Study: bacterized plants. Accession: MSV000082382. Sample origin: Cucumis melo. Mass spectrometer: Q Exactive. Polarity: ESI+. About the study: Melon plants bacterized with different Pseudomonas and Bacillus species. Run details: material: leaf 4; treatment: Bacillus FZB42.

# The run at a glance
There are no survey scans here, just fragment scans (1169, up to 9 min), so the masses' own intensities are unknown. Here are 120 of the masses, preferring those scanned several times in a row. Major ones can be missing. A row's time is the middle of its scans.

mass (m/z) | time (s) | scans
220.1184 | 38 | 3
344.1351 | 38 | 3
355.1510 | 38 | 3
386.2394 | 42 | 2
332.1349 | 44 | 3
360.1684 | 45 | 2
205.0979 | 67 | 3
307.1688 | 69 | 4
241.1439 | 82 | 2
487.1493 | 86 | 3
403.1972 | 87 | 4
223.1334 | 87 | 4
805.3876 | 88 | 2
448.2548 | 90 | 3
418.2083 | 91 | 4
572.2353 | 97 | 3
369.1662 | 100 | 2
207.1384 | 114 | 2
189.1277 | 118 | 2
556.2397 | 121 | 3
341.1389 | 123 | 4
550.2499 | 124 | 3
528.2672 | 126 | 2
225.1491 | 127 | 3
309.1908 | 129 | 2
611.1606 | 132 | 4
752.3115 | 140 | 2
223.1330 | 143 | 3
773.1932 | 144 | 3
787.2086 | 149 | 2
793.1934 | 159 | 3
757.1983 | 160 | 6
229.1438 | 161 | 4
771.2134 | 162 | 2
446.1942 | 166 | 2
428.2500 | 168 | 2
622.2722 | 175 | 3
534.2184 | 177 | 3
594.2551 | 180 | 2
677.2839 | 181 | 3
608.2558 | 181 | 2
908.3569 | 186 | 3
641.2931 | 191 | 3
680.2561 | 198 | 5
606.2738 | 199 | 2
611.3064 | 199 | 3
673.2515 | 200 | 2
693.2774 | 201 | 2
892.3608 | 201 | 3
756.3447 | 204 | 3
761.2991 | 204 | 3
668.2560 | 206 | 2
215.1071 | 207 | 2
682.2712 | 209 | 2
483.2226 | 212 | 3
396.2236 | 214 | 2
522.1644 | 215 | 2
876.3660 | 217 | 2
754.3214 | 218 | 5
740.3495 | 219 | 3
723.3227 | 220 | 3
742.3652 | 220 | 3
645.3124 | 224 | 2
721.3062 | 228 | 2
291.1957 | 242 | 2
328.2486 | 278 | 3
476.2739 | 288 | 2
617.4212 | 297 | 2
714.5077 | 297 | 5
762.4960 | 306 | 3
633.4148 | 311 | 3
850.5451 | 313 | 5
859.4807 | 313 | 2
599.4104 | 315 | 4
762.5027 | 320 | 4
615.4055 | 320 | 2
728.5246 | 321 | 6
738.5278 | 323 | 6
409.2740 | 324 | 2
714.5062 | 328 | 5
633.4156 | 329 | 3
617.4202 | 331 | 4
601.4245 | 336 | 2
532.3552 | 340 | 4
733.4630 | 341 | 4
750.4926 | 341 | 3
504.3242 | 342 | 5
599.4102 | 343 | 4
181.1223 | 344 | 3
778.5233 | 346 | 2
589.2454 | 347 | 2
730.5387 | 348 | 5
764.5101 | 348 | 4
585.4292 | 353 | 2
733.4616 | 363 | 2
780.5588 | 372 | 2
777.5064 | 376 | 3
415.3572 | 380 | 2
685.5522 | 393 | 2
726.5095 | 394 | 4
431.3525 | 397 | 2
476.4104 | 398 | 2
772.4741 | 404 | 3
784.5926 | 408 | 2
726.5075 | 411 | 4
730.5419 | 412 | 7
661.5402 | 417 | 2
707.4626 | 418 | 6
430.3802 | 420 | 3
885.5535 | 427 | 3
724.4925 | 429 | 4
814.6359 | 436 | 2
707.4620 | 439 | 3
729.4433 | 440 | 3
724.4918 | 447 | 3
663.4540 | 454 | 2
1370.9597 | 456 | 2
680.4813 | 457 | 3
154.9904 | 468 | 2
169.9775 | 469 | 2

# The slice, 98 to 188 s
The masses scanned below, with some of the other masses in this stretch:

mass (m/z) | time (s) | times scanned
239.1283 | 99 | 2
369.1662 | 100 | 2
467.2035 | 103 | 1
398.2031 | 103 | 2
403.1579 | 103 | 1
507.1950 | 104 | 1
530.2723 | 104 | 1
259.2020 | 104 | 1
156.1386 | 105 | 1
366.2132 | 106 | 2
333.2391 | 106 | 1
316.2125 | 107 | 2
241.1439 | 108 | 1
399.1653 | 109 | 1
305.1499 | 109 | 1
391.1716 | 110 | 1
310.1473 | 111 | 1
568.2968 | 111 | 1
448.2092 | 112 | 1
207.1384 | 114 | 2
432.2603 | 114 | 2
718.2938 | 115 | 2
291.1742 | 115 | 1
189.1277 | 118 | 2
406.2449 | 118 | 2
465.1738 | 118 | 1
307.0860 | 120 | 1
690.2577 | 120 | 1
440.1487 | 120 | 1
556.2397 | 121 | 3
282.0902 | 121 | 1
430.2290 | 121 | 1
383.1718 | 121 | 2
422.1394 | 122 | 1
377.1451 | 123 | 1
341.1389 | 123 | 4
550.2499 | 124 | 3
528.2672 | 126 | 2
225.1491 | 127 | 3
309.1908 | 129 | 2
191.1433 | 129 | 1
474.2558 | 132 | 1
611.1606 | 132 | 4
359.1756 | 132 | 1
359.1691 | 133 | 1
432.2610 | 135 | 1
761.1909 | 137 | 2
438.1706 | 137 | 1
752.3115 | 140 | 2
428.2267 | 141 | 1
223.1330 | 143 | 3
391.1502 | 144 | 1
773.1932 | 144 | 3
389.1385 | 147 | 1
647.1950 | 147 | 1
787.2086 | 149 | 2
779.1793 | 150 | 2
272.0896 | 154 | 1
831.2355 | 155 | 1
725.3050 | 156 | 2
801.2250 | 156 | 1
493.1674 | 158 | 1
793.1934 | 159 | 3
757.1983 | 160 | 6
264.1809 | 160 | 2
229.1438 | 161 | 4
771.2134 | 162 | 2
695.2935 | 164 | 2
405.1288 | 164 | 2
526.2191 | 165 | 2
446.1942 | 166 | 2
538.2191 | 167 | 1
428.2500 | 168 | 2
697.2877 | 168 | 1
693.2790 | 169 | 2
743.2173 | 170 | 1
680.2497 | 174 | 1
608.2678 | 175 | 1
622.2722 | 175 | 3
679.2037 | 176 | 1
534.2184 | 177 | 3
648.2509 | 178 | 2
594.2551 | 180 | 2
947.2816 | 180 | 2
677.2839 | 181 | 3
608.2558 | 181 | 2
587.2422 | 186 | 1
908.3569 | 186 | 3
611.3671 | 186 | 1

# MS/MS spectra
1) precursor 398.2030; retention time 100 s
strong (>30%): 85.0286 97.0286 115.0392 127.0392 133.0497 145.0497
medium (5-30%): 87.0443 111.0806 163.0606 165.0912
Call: [M+NH4]+ of C16H28O10; a weak lead is C=C(C)CCOC1OC(COC2OCC(O)C(O)C2O)C(O)C(O)C1O or something close to it. Confidence 0.52.
Structure candidates for C16H28O10 [M+NH4]+, most likely first:
- C=C(C)CCOC1OC(COC2OCC(O)C(O)C2O)C(O)C(O)C1O, p=8%
- C=C(C)CCOC1OC(COC2OC(CO)C(O)C2O)C(O)C(O)C1O, p=5%
- CCC=CCOC1OC(COC2OCC(O)C(O)C2O)C(O)C(O)C1O, p=5%
- other, p=82%
Peak formulas, by exact mass:
- 85.0286 = C4H5O2+
- 87.0443 = C4H7O2+
- 97.0286 = C5H5O2+
- 111.0806 = C7H11O+
- 115.0392 = C5H7O3+
- 127.0392 = C6H7O3+
- 133.0497 = C5H9O4+
- 145.0497 = C6H9O4+
- 163.0606 = C6H11O5+
- 165.0912 = C10H13O2+

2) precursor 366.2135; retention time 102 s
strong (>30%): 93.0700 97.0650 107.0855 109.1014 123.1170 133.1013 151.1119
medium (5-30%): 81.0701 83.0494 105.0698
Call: C16H32NO8+; most likely C16H28O8 as [M+NH4]+. No structure assigned. Confidence 0.99.
Peak formulas, by exact mass:
- 81.0701 = C6H9+
- 83.0494 = C5H7O+
- 93.0700 = C7H9+
- 97.0650 = C6H9O+
- 105.0698 = C8H9+
- 107.0855 = C8H11+
- 109.1014 = C8H13+
- 123.1170 = C9H15+
- 133.1013 = C10H13+
- 151.1119 = C10H15O+

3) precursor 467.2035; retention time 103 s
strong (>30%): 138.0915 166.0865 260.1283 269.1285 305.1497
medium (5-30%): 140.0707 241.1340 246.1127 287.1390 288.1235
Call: Best ion formula, uncertain: C22H31N2O9+. Confidence 0.62.
Peak formulas, by exact mass:
- 138.0915 = C8H12NO+
- 140.0707 = C7H10NO2+
- 166.0865 = C9H12NO2+
- 241.1340 = C15H17N2O+
- 246.1127 = C14H16NO3+
- 260.1283 = C15H18NO3+
- 269.1285 = C16H17N2O2+
- 287.1390 = C16H19N2O3+
- 288.1235 = C16H18NO4+
- 305.1497 = C16H21N2O4+

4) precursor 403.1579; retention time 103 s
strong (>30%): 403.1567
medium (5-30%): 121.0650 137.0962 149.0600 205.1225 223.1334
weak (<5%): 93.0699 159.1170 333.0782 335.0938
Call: Appears at about the same time as scan 1, and the two masses fit one molecule, C16H28O10, as [M+NH4]+ there and [M+Na]+ here. That would make the ion C16H28NaO10+.
Peak formulas, by exact mass:
- 93.0699 = C7H9+
- 121.0650 = C8H9O+
- 137.0962 = C9H13O+
- 149.0600 = C9H9O2+
- 159.1170 = C12H15+
- 205.1225 = C13H17O2+
- 223.1334 = C13H19O3+
- 333.0782 = C11H18NaO10+
- 335.0938 = C11H20NaO10+
- 403.1567 = C16H28NaO10+ (precursor)

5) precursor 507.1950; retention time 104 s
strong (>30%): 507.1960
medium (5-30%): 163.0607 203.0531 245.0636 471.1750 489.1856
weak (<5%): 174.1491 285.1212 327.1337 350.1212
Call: C22H32N2NaO10+; most likely C22H32N2O10 as [M+Na]+. No structure assigned. Confidence 0.87.
Peak formulas, by exact mass:
- 163.0607 = C6H11O5+
- 174.1491 = C9H20NO2+
- 203.0531 = C6H12NaO6+
- 245.0636 = C8H14NaO7+
- 285.1212 = C14H18N2NaO3+
- 350.1212 = C15H21NNaO7+
- 489.1856 = C22H30N2NaO9+
- 507.1960 = C22H32N2NaO10+ (precursor)

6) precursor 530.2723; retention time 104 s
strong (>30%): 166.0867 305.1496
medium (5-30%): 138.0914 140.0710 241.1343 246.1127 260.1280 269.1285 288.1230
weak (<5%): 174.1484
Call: Small ions: 140.0710 C7H10NO2+, 138.0914 C8H12NO+. Tentative formulas, best first: C24H40N3O10+ 0.18; C25H44N3O5S2+ 0.11.

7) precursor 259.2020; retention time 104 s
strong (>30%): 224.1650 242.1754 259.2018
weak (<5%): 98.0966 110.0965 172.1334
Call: Composition C13H27N2O3+; not identified further. Confidence 0.99.
Structure candidates for C13H26N2O3 [M+H]+, most likely first:
- NCCCCNC(=O)CCCCCCCC(=O)O (in silico), p=9%
- 9,13-diamino-8-oxotridecanoic acid, NCCCCC(N)C(=O)CCCCCCC(=O)O, p=5%
- other, p=86%
Peak formulas, by exact mass:
- 98.0966 = C6H12N+
- 110.0965 = C7H12N+
- 172.1334 = C9H18NO2+
- 224.1650 = C13H22NO2+
- 242.1754 = C13H24NO3+
- 259.2018 = C13H27N2O3+ (precursor)

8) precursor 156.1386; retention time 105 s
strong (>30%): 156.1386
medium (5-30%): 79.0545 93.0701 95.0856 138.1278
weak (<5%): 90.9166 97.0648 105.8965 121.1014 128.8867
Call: Composition C9H18NO+; not identified further. Confidence 0.99.
Structure candidates for C9H19NO2 [M+H-H2O]+, most likely first:
- 9-aminononanoic acid, NCCCCCCCCC(=O)O, p=41%
- other, p=59%
Peak formulas, by exact mass:
- 79.0545 = C6H7+
- 93.0701 = C7H9+
- 95.0856 = C7H11+
- 97.0648 = C6H9O+
- 121.1014 = C9H13+
- 138.1278 = C9H16N+
- 156.1386 = C9H18NO+ (precursor)

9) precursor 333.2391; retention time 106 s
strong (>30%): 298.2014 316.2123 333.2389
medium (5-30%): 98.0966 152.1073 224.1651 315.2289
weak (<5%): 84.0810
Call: Composition C16H33N2O5+; not identified further. Confidence 0.99.
Peak formulas, by exact mass:
- 84.0810 = C5H10N+
- 98.0966 = C6H12N+
- 152.1073 = C9H14NO+
- 224.1651 = C13H22NO2+
- 298.2014 = C16H28NO4+
- 315.2289 = C16H31N2O4+
- 316.2123 = C16H30NO5+
- 333.2389 = C16H33N2O5+ (precursor)

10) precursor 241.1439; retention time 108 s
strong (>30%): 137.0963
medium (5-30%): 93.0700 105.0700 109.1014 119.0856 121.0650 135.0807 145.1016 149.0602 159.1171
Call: C13H21O4+; most likely C13H20O4 as [M+H]+. No structure assigned. Confidence 0.95.
Peak formulas, by exact mass:
- 93.0700 = C7H9+
- 105.0700 = C8H9+
- 109.1014 = C8H13+
- 119.0856 = C9H11+
- 121.0650 = C8H9O+
- 135.0807 = C9H11O+
- 137.0963 = C9H13O+
- 145.1016 = C11H13+
- 159.1171 = C12H15+

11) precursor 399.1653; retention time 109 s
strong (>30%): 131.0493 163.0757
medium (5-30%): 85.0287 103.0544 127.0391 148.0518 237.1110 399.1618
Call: [M+H-H2O]+ of C19H28O10; a weak lead is COc1cc(C=CCO)ccc1OC(CO)COC1OC(CO)C(O)C(O)C1O or something close to it. Confidence 0.51.
Structure candidates for C19H28O10 [M+H-H2O]+, most likely first:
- COc1cc(C=CCO)ccc1OC(CO)COC1OC(CO)C(O)C(O)C1O, p=14%
- COc1cc(C=CCOC(CO)COC2OC(CO)C(O)C(O)C2O)ccc1O, p=4%
- other, p=82%
Peak formulas, by exact mass:
- 85.0287 = C4H5O2+
- 103.0544 = C8H7+
- 127.0391 = C6H7O3+
- 131.0493 = C9H7O+
- 148.0518 = C9H8O2+•
- 163.0757 = C10H11O2+
- 399.1618 = C19H27O9+ (precursor)

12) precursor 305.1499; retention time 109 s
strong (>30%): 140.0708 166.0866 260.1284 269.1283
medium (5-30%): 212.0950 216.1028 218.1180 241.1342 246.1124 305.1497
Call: C16H21N2O4+; most likely C16H20N2O4 as [M+H]+. No structure assigned. Confidence 0.85.
Structure candidates for C16H20N2O4 [M+H]+, most likely first:
- Cc1ncc(CO)c(C(C)c2c(CO)cnc(C)c2O)c1O (in silico), p=8%
- Cc1nc(Cc2c(CO)cnc(C)c2O)c(CO)c(C)c1O (in silico), p=3%
- other, p=89%
Peak formulas, by exact mass:
- 140.0708 = C7H10NO2+
- 166.0866 = C9H12NO2+
- 212.0950 = C13H12N2O+•
- 216.1028 = C13H14NO2+
- 218.1180 = C13H16NO2+
- 241.1342 = C15H17N2O+
- 246.1124 = C14H16NO3+
- 260.1284 = C15H18NO3+
- 269.1283 = C16H17N2O2+
- 305.1497 = C16H21N2O4+ (precursor)

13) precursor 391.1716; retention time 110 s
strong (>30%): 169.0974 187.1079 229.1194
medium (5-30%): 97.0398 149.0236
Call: Composition C16H27N2O9+; not identified further. This ion alone may not settle the call. Confidence 0.93.
Peak formulas, by exact mass:
- 97.0398 = C4H5N2O+
- 149.0236 = C8H5O3+
- 169.0974 = C8H13N2O2+
- 187.1079 = C8H15N2O3+
- 229.1194 = C10H17N2O4+

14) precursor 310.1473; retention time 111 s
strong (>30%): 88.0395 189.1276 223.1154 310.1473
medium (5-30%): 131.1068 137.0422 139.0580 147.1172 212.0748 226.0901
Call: Composition C16H24NO3S+; not identified further. Confidence 0.97.
Peak formulas, by exact mass:
- 88.0395 = C3H6NO2+
- 131.1068 = C7H15O2+
- 137.0422 = C8H9S+
- 139.0580 = C8H11S+
- 147.1172 = C11H15+
- 189.1276 = C13H17O+
- 212.0748 = C10H14NO2S+
- 223.1154 = C13H19OS+
- 226.0901 = C11H16NO2S+
- 310.1473 = C16H24NO3S+ (precursor)

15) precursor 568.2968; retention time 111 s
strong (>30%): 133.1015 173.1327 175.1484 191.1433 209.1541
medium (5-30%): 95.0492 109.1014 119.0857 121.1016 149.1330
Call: C25H46NO13+; most likely C25H42O13 as [M+NH4]+. No structure assigned. Confidence 1.00.
Peak formulas, by exact mass:
- 95.0492 = C6H7O+
- 109.1014 = C8H13+
- 119.0857 = C9H11+
- 121.1016 = C9H13+
- 133.1015 = C10H13+
- 149.1330 = C11H17+
- 173.1327 = C13H17+
- 175.1484 = C13H19+
- 191.1433 = C13H19O+
- 209.1541 = C13H21O2+

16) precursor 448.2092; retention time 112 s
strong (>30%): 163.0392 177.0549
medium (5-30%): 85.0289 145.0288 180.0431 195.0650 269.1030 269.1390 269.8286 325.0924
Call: Small ions: 85.0289 C4H5O2+.

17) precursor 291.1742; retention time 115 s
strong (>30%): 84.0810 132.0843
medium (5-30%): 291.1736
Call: C13H27N2O3S+; most likely C13H26N2O3S as [M+H]+. No structure assigned. Confidence 1.00.
Peak formulas, by exact mass:
- 84.0810 = C5H10N+
- 132.0843 = C6H14NS+
- 291.1736 = C13H27N2O3S+ (precursor)

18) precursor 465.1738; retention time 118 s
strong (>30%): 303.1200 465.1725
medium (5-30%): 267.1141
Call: Best ion formula, uncertain: C21H30NaO10+. This scan alone may not settle the call. Confidence 0.72.
Peak formulas, by exact mass:
- 303.1200 = C15H20NaO5+
- 465.1725 = C21H30NaO10+ (precursor)

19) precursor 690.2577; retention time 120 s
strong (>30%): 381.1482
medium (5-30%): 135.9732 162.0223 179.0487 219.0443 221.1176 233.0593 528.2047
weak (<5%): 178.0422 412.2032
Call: Neutral losses: C6H10O5 to 528.2047. Tentative formulas, best first: C36H41N3O9P+ 0.16.

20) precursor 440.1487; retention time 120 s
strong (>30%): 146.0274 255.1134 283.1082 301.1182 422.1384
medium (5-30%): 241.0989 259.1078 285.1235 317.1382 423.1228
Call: C19H26N3O7S+; most likely C19H25N3O7S as [M+H]+. No structure assigned. Confidence 0.96.
Peak formulas, by exact mass:
- 146.0274 = C5H8NO2S+
- 255.1134 = C15H15N2O2+
- 259.1078 = C14H15N2O3+
- 283.1082 = C16H15N2O3+
- 285.1235 = C16H17N2O3+
- 301.1182 = C16H17N2O4+
- 317.1382 = C18H21O5+
- 422.1384 = C19H24N3O6S+
- 423.1228 = C19H23N2O7S+

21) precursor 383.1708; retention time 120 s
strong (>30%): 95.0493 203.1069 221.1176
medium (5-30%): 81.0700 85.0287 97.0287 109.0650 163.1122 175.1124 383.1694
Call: C19H27O8+; most likely C19H26O8 as [M+H]+. No structure assigned. Confidence 0.75.
Peak formulas, by exact mass:
- 81.0700 = C6H9+
- 85.0287 = C4H5O2+
- 95.0493 = C6H7O+
- 97.0287 = C5H5O2+
- 109.0650 = C7H9O+
- 163.1122 = C11H15O+
- 175.1124 = C12H15O+
- 203.1069 = C13H15O2+
- 221.1176 = C13H17O3+
- 383.1694 = C19H27O8+ (precursor)

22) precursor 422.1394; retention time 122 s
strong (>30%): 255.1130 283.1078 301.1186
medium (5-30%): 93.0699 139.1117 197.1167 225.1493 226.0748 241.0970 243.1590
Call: Comes out with scan 20, and together they fit one molecule, C19H25N3O7S, as [M+H]+ there and [M+H-H2O]+ here. So this ion is probably C19H24N3O6S+.
Peak formulas, by exact mass:
- 93.0699 = C7H9+
- 139.1117 = C9H15O+
- 197.1167 = C11H17O3+
- 225.1493 = C13H21O3+
- 226.0748 = C7H16NO5S+
- 241.0970 = C14H13N2O2+
- 255.1130 = C15H15N2O2+
- 283.1078 = C16H15N2O3+
- 301.1186 = C16H17N2O4+

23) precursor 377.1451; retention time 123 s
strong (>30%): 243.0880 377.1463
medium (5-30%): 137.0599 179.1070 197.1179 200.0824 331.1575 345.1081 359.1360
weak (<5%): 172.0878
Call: C17H20N4O6, [M+H]+: Riboflavin or an isomer (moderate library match). c12nc(=O)[nH]c(=O)c-1nc1cc(C)c(C)cc1n2CC(O)C(O)C(O)CO.
Peak formulas, by exact mass:
- 172.0878 = C10H10N3+
- 200.0824 = C11H10N3O+
- 243.0880 = C12H11N4O2+
- 359.1360 = C17H19N4O5+
- 377.1463 = C17H21N4O6+ (precursor)

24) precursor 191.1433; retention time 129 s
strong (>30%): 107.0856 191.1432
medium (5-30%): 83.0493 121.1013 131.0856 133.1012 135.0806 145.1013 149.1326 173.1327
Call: Composition C13H19O+; not identified further. Confidence 1.00.
Peak formulas, by exact mass:
- 83.0493 = C5H7O+
- 107.0856 = C8H11+
- 121.1013 = C9H13+
- 131.0856 = C10H11+
- 133.1012 = C10H13+
- 135.0806 = C9H11O+
- 145.1013 = C11H13+
- 149.1326 = C11H17+
- 173.1327 = C13H17+
- 191.1432 = C13H19O+ (precursor)

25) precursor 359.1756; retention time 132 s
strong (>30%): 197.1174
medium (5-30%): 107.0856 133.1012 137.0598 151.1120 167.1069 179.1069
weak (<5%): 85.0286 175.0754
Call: Small ions: 151.1120 C10H15O+, 133.1012 C10H13+, 107.0856 C8H11+. Tentative formulas, best first: C15H27N4O4S+ 0.14.

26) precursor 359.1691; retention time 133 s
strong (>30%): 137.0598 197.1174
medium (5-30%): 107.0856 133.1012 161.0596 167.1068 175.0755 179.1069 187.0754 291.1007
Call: C17H27O8+; most likely C17H26O8 as [M+H]+. No structure assigned. Confidence 0.93.
Peak formulas, by exact mass:
- 107.0856 = C8H11+
- 133.1012 = C10H13+
- 137.0598 = C8H9O2+
- 161.0596 = C10H9O2+
- 167.1068 = C10H15O2+
- 175.0755 = C11H11O2+
- 179.1069 = C11H15O2+
- 187.0754 = C12H11O2+
- 197.1174 = C11H17O3+

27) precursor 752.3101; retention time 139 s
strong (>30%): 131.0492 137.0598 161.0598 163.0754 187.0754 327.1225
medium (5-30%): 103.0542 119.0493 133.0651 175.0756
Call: C36H50NO16+; most likely C36H46O16 as [M+NH4]+. No structure assigned. Confidence 0.89. Likely class: Lignan glycosides.
Peak formulas, by exact mass:
- 103.0542 = C8H7+
- 119.0493 = C8H7O+
- 131.0492 = C9H7O+
- 133.0651 = C9H9O+
- 137.0598 = C8H9O2+
- 161.0598 = C10H9O2+
- 163.0754 = C10H11O2+
- 175.0756 = C11H11O2+
- 187.0754 = C12H11O2+
- 327.1225 = C19H19O5+

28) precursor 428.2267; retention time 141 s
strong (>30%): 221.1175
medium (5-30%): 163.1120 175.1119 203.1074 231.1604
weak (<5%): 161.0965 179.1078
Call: Composition C19H35NNaO8+; not identified further. This ion alone may not settle the call. Confidence 0.96.
Peak formulas, by exact mass:
- 161.0965 = C11H13O+
- 163.1120 = C11H15O+
- 175.1119 = C12H15O+
- 179.1078 = C11H15O2+
- 203.1074 = C13H15O2+
- 221.1175 = C13H17O3+
- 231.1604 = C12H23O4+

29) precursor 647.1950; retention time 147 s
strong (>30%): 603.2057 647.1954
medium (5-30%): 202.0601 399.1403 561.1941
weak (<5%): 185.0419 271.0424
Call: C29H36NaO15+; most likely C29H36O15 as [M+Na]+. No structure assigned. Confidence 0.93.
Structure candidates for C29H36O15 [M+Na]+, most likely first:
- COc1cc(C=CCO)ccc1OC(CO)C(O)c1ccc(OC2OC(COC(=O)CC(=O)O)C(O)C(O)C2O)c(OC)c1 (in silico), p=15%
- other, p=85%
Peak formulas, by exact mass:
- 185.0419 = C6H10NaO5+
- 202.0601 = C10H11NaO3+•
- 271.0424 = C9H12NaO8+
- 399.1403 = C20H24NaO7+
- 561.1941 = C26H34NaO12+
- 603.2057 = C28H36NaO13+
- 647.1954 = C29H36NaO15+ (precursor)

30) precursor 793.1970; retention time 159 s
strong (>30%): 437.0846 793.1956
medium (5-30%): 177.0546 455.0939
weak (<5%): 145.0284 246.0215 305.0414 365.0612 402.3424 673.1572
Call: C37H38NaO18+; most likely C37H38O18 as [M+Na]+. No structure assigned. Confidence 0.94.
Structure candidates for C37H38O18 [M+Na]+, most likely first:
- 2''-O-(6-feruloylglucosyl)isovitexin, COc1cc(C=CC(=O)OCC2OC(OC3C(c4c(O)cc5oc(-c6ccc(O)cc6)cc(=O)c5c4O)OC(CO)C(O)C3O)C(O)C(O)C2O)ccc1O, p=27%
- 6'''-Feruloylsaponarin, COc1cc(C=CC(=O)OCC2OC(Oc3cc4oc(-c5ccc(O)cc5)cc(=O)c4c(O)c3C3OC(CO)C(O)C(O)C3O)C(O)C(O)C2O)ccc1O, p=12%
- other, p=61%
Peak formulas, by exact mass:
- 145.0284 = C9H5O2+
- 177.0546 = C10H9O3+
- 305.0414 = C16H10NaO5+
- 437.0846 = C21H18NaO9+
- 455.0939 = C21H20NaO10+
- 673.1572 = C35H29O14+
- 793.1956 = C37H38NaO18+ (precursor)

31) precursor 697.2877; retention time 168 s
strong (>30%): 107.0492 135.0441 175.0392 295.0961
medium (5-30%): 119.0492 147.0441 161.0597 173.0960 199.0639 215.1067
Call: Small ions: 107.0492 C7H7O+.

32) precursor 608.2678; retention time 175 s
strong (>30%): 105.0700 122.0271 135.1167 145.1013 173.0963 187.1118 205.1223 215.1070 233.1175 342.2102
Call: Best ion formula, uncertain: C30H42NO12+. This ion alone may not settle the call. Confidence 0.59.
Peak formulas, by exact mass:
- 105.0700 = C8H9+
- 135.1167 = C10H15+
- 145.1013 = C11H13+
- 173.0963 = C12H13O+
- 187.1118 = C13H15O+
- 205.1223 = C13H17O2+
- 215.1070 = C14H15O2+
- 233.1175 = C14H17O3+

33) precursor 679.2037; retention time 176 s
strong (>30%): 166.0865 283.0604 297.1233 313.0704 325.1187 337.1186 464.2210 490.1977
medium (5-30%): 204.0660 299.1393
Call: Not annotated.

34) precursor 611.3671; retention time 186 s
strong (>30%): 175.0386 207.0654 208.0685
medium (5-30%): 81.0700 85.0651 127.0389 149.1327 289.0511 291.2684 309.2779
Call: Small ions: 149.1327 C11H17+, 127.0389 C6H7O3+, 85.0651 C5H9O+, 81.0700 C6H9+.

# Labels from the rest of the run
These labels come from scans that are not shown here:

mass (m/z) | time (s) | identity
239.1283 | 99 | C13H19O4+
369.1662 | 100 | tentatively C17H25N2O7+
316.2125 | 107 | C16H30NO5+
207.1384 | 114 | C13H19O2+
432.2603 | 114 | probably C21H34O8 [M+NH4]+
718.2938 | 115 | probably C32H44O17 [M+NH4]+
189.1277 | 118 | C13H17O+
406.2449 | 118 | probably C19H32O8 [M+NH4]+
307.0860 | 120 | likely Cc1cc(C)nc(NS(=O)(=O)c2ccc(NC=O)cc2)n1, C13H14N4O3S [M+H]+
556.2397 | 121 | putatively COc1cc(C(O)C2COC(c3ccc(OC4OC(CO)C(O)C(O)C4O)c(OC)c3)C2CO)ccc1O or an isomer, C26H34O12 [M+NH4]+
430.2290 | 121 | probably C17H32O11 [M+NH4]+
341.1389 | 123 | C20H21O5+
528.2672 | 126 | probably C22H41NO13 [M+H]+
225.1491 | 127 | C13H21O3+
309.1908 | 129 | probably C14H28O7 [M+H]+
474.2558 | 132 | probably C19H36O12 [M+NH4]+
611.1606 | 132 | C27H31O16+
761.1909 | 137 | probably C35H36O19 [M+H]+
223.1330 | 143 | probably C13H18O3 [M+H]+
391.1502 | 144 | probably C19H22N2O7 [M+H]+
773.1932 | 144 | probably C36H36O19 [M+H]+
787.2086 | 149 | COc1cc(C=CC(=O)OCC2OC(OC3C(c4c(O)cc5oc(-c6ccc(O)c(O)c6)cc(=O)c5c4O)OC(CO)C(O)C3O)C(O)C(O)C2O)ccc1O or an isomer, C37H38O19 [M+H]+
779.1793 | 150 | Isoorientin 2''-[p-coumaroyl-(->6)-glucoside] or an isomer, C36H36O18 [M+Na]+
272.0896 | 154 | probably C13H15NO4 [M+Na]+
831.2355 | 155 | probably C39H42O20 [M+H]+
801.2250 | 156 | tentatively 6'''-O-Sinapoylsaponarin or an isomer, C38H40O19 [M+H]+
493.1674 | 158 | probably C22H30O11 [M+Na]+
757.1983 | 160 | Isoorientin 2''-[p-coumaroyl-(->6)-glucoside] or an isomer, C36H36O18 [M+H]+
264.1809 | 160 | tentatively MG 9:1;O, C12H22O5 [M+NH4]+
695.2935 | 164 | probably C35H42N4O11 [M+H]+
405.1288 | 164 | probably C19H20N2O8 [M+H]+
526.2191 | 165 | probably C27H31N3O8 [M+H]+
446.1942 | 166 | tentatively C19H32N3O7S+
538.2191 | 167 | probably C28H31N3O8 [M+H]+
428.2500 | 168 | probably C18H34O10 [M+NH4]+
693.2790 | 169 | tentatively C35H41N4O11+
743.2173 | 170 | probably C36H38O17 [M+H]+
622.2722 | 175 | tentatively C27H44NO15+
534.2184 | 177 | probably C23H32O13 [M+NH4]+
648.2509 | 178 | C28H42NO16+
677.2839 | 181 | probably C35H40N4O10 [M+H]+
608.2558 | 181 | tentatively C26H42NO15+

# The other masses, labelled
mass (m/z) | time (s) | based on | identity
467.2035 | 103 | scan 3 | tentatively C22H31N2O9+
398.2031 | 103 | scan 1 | tentatively C=C(C)CCOC1OC(COC2OCC(O)C(O)C2O)C(O)C(O)C1O or an isomer, C16H28O10 [M+NH4]+
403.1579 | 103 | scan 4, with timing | probably [M+Na]+ of the molecule that gives 398.2031 (tentatively C=C(C)CCOC1OC(COC2OCC(O)C(O)C2O)C(O)C(O)C1O or an isomer)
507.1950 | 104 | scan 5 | probably C22H32N2O10 [M+Na]+
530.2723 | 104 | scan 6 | unassigned
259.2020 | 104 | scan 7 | C13H27N2O3+
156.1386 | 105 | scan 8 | C9H18NO+
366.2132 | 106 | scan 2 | probably C16H28O8 [M+NH4]+
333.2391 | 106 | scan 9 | C16H33N2O5+
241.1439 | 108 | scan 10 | probably C13H20O4 [M+H]+
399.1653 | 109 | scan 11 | tentatively COc1cc(C=CCO)ccc1OC(CO)COC1OC(CO)C(O)C(O)C1O or an isomer, C19H28O10 [M+H-H2O]+
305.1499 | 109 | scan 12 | probably C16H20N2O4 [M+H]+
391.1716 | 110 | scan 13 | probably C16H27N2O9+
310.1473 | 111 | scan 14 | C16H24NO3S+
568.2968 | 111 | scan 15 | probably C25H42O13 [M+NH4]+
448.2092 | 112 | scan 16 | unassigned
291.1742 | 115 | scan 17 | probably C13H26N2O3S [M+H]+
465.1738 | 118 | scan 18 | tentatively C21H30NaO10+
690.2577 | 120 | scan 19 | unassigned
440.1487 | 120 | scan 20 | probably C19H25N3O7S [M+H]+
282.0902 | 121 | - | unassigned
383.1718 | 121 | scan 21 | probably C19H26O8 [M+H]+
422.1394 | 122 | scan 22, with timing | probably [M+H-H2O]+ of the molecule that gives 440.1487 (C19H25N3O7S)
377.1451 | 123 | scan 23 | tentatively Riboflavin or an isomer, C17H20N4O6 [M+H]+
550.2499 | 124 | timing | probably [M+Na]+ of the molecule that gives 528.2672 (C22H41NO13)
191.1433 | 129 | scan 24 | C13H19O+
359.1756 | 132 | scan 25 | unassigned
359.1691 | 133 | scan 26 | probably C17H26O8 [M+H]+
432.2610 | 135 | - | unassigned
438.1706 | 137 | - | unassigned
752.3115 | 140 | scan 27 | probably C36H46O16 [M+NH4]+
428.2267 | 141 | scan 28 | probably C19H35NNaO8+
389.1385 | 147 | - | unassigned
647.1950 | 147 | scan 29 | probably C29H36O15 [M+Na]+
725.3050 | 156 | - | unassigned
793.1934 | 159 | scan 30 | probably C37H38O18 [M+Na]+
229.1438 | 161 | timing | probably [M+H-H2O]+ of the molecule that gives 264.1809 (tentatively MG 9:1;O)
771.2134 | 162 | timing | probably [M+H]+ of the molecule that gives 793.1934 (C37H38O18)
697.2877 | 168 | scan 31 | unassigned
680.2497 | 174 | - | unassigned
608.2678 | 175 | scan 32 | tentatively C30H42NO12+
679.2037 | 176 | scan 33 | unassigned
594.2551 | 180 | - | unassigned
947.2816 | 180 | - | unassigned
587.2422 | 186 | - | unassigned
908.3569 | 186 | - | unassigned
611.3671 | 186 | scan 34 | unassigned

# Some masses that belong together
- At 103 s, 2 masses probably come from one molecule, tentatively C=C(C)CCOC1OC(COC2OCC(O)C(O)C2O)C(O)C(O)C1O or an isomer (C16H28O10): 398.2031 [M+NH4]+ and 403.1579 [M+Na]+.
- At 120 s, 2 masses probably come from one molecule, C19H25N3O7S: 440.1487 [M+H]+ and 422.1394 [M+H-H2O]+.
- At 126 s, 2 masses probably come from one molecule, C22H41NO13: 528.2672 [M+H]+ and 550.2499 [M+Na]+.
- At 159 s, 2 masses probably come from one molecule, C37H38O18: 793.1934 [M+Na]+ and 771.2134 [M+H]+.
- At 160 s, 2 masses probably come from one molecule, tentatively MG 9:1;O (C12H22O5): 264.1809 [M+NH4]+ and 229.1438 [M+H-H2O]+.